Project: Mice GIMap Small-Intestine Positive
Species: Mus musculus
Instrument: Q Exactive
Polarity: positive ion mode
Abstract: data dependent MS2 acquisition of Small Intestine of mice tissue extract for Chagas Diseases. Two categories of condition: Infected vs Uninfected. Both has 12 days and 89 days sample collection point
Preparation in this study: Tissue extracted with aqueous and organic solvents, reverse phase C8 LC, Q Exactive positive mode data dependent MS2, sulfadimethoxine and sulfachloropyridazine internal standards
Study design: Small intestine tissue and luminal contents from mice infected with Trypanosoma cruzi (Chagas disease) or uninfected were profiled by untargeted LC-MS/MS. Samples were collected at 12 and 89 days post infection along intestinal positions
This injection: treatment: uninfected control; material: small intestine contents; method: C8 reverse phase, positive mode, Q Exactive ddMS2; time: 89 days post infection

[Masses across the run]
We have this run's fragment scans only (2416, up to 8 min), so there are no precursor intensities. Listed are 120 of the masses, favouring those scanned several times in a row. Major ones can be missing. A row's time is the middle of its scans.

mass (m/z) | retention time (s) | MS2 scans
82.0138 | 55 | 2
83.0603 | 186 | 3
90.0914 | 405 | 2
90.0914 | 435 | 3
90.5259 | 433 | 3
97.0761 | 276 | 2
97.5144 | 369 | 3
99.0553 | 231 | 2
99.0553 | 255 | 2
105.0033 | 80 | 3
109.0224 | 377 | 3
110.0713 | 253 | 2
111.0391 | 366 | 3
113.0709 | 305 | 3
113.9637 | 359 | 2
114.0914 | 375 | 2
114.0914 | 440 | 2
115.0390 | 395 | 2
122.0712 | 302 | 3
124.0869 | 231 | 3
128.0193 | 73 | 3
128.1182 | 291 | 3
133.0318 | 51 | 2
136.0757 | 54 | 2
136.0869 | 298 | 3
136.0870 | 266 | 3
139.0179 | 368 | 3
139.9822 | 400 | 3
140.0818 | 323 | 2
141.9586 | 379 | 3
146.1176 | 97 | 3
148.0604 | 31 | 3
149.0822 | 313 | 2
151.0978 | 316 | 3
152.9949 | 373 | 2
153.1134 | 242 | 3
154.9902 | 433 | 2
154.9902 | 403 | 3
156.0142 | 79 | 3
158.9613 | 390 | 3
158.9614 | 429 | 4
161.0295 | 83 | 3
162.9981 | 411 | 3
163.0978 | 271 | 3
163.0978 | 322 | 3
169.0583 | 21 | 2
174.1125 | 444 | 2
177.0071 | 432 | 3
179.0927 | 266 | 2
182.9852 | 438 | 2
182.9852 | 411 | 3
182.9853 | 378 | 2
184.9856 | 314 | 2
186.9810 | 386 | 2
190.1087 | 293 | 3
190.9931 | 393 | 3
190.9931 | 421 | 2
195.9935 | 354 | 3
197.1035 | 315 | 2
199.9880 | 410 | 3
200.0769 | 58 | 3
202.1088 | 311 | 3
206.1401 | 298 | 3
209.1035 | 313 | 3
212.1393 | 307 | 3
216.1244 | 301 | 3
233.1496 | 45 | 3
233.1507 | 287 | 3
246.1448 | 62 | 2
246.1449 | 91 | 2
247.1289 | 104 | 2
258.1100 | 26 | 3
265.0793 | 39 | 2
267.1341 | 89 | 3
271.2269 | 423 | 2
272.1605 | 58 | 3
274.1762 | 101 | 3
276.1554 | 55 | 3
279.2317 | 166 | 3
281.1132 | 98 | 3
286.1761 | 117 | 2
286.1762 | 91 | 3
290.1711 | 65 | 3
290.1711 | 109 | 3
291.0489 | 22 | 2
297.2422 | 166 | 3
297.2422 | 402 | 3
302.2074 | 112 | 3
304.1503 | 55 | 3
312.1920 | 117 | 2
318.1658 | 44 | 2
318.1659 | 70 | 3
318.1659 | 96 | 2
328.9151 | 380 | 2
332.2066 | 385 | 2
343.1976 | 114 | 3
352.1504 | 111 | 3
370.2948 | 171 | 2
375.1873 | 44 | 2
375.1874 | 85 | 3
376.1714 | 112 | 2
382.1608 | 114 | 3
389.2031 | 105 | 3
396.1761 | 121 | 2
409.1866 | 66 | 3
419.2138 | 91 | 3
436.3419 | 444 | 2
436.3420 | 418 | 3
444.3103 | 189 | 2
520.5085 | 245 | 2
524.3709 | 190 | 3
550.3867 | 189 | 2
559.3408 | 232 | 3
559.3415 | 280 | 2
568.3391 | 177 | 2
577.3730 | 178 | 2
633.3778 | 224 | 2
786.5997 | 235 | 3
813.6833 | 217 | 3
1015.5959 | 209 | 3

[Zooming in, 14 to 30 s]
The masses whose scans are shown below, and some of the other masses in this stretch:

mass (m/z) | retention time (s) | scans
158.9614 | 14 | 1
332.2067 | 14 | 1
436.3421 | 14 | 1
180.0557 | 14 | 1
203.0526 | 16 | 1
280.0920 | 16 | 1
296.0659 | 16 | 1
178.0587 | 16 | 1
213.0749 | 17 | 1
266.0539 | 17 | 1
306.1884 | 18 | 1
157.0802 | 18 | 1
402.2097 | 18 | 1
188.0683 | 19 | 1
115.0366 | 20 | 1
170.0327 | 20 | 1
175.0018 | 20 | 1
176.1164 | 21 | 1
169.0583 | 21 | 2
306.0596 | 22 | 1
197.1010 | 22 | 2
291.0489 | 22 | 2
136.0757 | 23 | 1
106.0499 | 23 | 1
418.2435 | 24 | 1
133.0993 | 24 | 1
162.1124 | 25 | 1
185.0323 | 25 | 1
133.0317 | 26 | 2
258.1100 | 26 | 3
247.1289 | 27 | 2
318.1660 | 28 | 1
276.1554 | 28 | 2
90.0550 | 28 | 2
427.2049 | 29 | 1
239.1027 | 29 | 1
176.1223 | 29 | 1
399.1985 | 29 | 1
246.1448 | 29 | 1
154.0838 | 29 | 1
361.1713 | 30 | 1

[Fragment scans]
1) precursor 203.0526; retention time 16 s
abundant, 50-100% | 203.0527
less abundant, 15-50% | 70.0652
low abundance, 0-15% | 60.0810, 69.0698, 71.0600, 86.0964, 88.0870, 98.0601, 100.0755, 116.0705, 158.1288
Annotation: Fragments with one fitting formula: 71.0600 C3H7N2+. No formula scored well. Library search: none.

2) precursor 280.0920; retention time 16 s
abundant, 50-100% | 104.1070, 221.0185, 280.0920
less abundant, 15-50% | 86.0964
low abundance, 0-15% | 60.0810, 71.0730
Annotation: Neutral formula C8H20NO6P ([M+Na]+); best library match Glycero-3-phosphocholine, SMILES C[N+](C)(C)CCOP(=O)([O-])OCC(O)CO. (Lipids and lipid-like molecules / Glycerophospholipids).
Peak assignments:
- 280.0920: C8H20NNaO6P+ (precursor)
- 221.0185: C5H11NaO6P+ from *CCOP(=O)([O-])OCC(O)CO
- 104.1070: C5H14NO+ choline
- 86.0964: C5H12N+
- 60.0810: C3H10N+ protonated trimethylamine

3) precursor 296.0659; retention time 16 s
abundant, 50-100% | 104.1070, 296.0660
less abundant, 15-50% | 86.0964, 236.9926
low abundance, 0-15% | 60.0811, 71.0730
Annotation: Comes out with scan 2, and together they fit one molecule, C8H20NO6P, as [M+Na]+ there and [M+K]+ here. [M+K]+ of C8H20NO6P, probably Glycero-3-phosphocholine, C[N+](C)(C)CCOP(=O)([O-])OCC(O)CO. (p = 0.87). Likely class: Glycerophospholipids.
Peak assignments:
- 296.0660: C8H20KNO6P+ (precursor)
- 236.9926: C5H11KO6P+ from *CCOP(=O)([O-])OCC(O)CO
- 104.1070: C5H14NO+ choline
- 86.0964: C5H12N+
Structure candidates for C8H20NO6P [M+K]+, most likely first:
- Glycero-3-phosphocholine, C[N+](C)(C)CCOP(=O)([O-])OCC(O)CO 0.87
- other 0.13

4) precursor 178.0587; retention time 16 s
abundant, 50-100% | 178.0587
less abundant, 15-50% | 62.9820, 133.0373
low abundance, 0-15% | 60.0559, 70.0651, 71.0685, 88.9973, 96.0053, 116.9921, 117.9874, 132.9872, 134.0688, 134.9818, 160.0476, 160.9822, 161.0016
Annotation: Ion formula C6H9N3NaO2+; adduct and structure open.

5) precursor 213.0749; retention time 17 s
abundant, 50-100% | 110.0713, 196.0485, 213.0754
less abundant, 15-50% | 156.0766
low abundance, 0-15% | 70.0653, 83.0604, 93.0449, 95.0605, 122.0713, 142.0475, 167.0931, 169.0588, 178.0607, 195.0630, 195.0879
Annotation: [M+K]+ of C6H14N4O2; a weak lead is Arginine, NC(N)=NCCCC(N)C(=O)O or something close to it. (p = 0.54). Likely class: Carboxylic acids and derivatives. A better scan would help confirm this.
Peak assignments:
- 213.0754: C6H14KN4O2+ (precursor)
- 196.0485: C6H11KN3O2+
- 156.0766: C6H10N3O2+
- 122.0713: C6H8N3+
- 110.0713: C5H8N3+
- 83.0604: C4H7N2+
- 70.0653: C4H8N+
Structure candidates for C6H14N4O2 [M+K]+, most likely first:
- Arginine, NC(N)=NCCCC(N)C(=O)O 0.30
- other 0.70

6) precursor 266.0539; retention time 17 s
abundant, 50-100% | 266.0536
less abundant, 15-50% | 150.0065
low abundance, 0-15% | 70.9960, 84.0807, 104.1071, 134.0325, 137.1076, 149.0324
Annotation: Formula candidates: C8H13ClN3O5+ 0.08. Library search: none.

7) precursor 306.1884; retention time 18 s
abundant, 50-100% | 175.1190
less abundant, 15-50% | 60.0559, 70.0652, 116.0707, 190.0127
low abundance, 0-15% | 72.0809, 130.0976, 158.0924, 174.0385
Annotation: Fragments with one fitting formula: 158.0924 C6H12N3O2+, 130.0976 C5H12N3O+, 70.0652 C4H8N+. Often a marker: 70.0652 (proline immonium); isomers are possible. No formula scored well. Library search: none.

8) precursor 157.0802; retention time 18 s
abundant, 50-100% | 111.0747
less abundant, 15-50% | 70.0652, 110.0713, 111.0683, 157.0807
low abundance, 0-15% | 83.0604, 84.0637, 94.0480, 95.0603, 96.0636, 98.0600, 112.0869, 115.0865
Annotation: Ion formula C6H10N3O2+; adduct and structure open. The selected precursor is its M+1 isotope peak.

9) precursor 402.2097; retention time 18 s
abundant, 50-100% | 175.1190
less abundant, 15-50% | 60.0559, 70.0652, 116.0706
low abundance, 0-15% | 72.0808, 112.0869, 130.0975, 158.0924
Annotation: Likely formula C15H27N7O6 ([M+H]+, ion C15H28N7O6+). (p = 0.82).
Peak assignments:
- 175.1190: C6H15N4O2+
- 158.0924: C6H12N3O2+
- 130.0975: C5H12N3O+
- 116.0706: C5H10NO2+
- 70.0652: C4H8N+

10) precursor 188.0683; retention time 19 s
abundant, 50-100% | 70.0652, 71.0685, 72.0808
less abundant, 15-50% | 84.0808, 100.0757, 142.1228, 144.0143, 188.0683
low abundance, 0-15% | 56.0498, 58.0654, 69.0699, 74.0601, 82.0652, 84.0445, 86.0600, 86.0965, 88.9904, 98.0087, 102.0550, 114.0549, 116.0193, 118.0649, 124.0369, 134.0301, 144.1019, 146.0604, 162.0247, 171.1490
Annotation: Best ion formula, uncertain: C9H11NNaO2+. This ion alone may not settle the call.

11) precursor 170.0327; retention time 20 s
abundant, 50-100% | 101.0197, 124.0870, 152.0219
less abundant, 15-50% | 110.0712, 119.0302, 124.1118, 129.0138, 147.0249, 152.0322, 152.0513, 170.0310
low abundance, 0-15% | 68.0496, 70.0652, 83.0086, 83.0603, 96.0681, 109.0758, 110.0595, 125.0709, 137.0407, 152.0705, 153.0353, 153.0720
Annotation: Best ion formula, uncertain: C4H9KN3O2+. This ion alone may not settle the call.

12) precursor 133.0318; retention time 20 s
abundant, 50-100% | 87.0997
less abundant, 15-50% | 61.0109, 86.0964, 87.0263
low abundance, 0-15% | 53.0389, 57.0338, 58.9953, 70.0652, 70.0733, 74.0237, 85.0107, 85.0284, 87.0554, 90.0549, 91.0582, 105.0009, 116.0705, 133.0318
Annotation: Precursor loses CH2O2 to 87.0263. Fragments with one fitting formula: 85.0284 C4H5O2+. No formula scored well. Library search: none.

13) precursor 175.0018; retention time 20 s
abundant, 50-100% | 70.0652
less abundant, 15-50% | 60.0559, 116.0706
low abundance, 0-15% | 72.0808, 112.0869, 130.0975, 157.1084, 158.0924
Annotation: No formula scored well. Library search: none.

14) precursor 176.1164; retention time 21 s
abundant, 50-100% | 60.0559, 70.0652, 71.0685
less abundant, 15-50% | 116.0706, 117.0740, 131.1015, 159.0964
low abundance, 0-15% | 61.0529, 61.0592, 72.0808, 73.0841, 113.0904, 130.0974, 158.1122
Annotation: Fragments with one fitting formula: 116.0706 C5H10NO2+, 70.0652 C4H8N+. Often a marker: 70.0652 (proline immonium); isomers are possible. No formula scored well. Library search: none.

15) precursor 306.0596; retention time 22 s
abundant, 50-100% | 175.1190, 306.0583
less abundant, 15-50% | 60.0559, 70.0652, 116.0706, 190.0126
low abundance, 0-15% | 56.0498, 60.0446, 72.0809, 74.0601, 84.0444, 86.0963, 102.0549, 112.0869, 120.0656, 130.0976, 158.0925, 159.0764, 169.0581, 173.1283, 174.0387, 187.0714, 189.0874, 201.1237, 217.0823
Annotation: Best ion formula, uncertain: C10H13KN5O4+. (p = 0.71).
Peak assignments:
- 306.0583: C10H13KN5O4+ (precursor)
- 158.0925: C6H12N3O2+
- 116.0706: C5H10NO2+
- 102.0549: C4H8NO2+
- 84.0444: C4H6NO+
- 74.0601: C3H8NO+
- 72.0809: C4H10N+
- 70.0652: C4H8N+
Structure candidates for C10H13N5O4 [M+K]+, most likely first:
- 2'-Deoxyguanosine, N=c1nc(O)c2ncn(C3CC(O)C(CO)O3)c2[nH]1 0.18
- Nc1nc(=O)c2ncn(C3OC(CO)CC3O)c2[nH]1 0.04
- other 0.78

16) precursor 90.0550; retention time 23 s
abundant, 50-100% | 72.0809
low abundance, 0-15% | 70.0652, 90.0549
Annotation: Ion formula C3H8NO2+; adduct and structure open. Much of the strong signal is not assigned to this ion.

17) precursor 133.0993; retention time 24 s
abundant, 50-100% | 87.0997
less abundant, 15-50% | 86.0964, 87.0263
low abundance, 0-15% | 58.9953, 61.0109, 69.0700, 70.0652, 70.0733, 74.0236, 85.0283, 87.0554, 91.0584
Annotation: No formula scored well. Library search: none.

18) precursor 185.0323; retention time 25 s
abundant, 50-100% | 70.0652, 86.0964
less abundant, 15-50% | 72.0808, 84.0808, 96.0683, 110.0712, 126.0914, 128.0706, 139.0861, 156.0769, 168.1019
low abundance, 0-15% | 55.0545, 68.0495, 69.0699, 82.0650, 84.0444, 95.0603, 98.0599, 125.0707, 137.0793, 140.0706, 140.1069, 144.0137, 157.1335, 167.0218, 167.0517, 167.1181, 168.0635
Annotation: Best ion formula, uncertain: C5H10KN2O3+. A better scan would help confirm this.

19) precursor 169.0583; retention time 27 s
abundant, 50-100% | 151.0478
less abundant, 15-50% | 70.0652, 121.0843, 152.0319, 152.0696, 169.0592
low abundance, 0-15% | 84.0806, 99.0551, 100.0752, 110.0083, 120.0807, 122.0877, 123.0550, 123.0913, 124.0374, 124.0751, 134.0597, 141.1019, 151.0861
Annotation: Likely formula C5H10N2O3 ([M+Na]+, ion C5H10N2NaO3+). (p = 0.92). Likely class: Carboxylic acids and derivatives. A better scan would help confirm this.
Peak assignments:
- 169.0592: C5H10N2NaO3+ (precursor)
- 152.0319: C5H7NNaO3+
- 151.0478: C5H8N2NaO2+
- 124.0374: C4H7NNaO2+
- 99.0551: C4H7N2O+
- 70.0652: C4H8N+
Structure candidates for C5H10N2O3 [M+Na]+, most likely first:
- Glutamine, NC(=O)CCC(N)C(=O)O 0.48
- Isoglutamine, NC(=O)C(N)CCC(=O)O 0.04
- other 0.48

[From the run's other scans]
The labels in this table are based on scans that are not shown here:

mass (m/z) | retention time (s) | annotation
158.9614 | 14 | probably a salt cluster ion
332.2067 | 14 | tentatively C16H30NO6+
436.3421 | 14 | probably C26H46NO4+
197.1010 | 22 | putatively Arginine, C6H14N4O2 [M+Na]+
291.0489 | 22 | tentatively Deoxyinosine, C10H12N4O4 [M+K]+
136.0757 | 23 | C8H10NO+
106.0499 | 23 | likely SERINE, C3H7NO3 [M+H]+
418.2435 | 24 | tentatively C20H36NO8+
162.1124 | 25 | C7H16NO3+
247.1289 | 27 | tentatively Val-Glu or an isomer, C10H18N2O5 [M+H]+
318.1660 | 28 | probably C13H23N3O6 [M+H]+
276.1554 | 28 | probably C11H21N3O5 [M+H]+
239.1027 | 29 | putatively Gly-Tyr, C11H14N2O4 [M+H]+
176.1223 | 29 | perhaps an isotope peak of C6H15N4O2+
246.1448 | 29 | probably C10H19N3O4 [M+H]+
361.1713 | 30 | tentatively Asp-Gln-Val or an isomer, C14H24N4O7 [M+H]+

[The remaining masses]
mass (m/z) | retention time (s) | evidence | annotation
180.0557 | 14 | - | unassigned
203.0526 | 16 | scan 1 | unassigned
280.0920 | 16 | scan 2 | putatively Glycero-3-phosphocholine, C8H20NO6P [M+Na]+
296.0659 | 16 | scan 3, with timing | probably [M+K]+ of the molecule that gives 280.0920 (putatively Glycero-3-phosphocholine)
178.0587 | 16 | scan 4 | probably C6H9N3NaO2+
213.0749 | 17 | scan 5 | tentatively Arginine or an isomer, C6H14N4O2 [M+K]+
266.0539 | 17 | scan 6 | unassigned
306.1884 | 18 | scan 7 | unassigned
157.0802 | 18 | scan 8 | perhaps an isotope peak of C6H10N3O2+
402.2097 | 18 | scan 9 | probably C15H27N7O6 [M+H]+
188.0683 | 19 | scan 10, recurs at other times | tentatively C9H11NNaO2+ (perhaps background, or a peak's tail)
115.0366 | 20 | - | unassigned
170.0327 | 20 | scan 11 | tentatively C4H9KN3O2+
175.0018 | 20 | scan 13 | unassigned
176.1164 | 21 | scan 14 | unassigned
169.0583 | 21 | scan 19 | probably C5H10N2O3 [M+Na]+
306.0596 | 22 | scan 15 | tentatively C10H13KN5O4+
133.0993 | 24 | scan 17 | unassigned
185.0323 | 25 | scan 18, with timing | probably [M+K]+ of the molecule that gives 169.0583 (C5H10N2O3)
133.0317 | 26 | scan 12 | unassigned
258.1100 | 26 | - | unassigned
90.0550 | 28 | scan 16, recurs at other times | probably C3H8NO2+ (the spectrum may be mixed) (perhaps background, or a peak's tail)
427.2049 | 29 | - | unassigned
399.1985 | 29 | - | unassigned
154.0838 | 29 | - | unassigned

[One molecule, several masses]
- At 16 s, 2 masses probably come from one molecule, putatively Glycero-3-phosphocholine (C8H20NO6P): 280.0920 [M+Na]+ and 296.0659 [M+K]+.
- At 21 s, 2 masses probably come from one molecule, C5H10N2O3: 169.0583 [M+Na]+ and 185.0323 [M+K]+.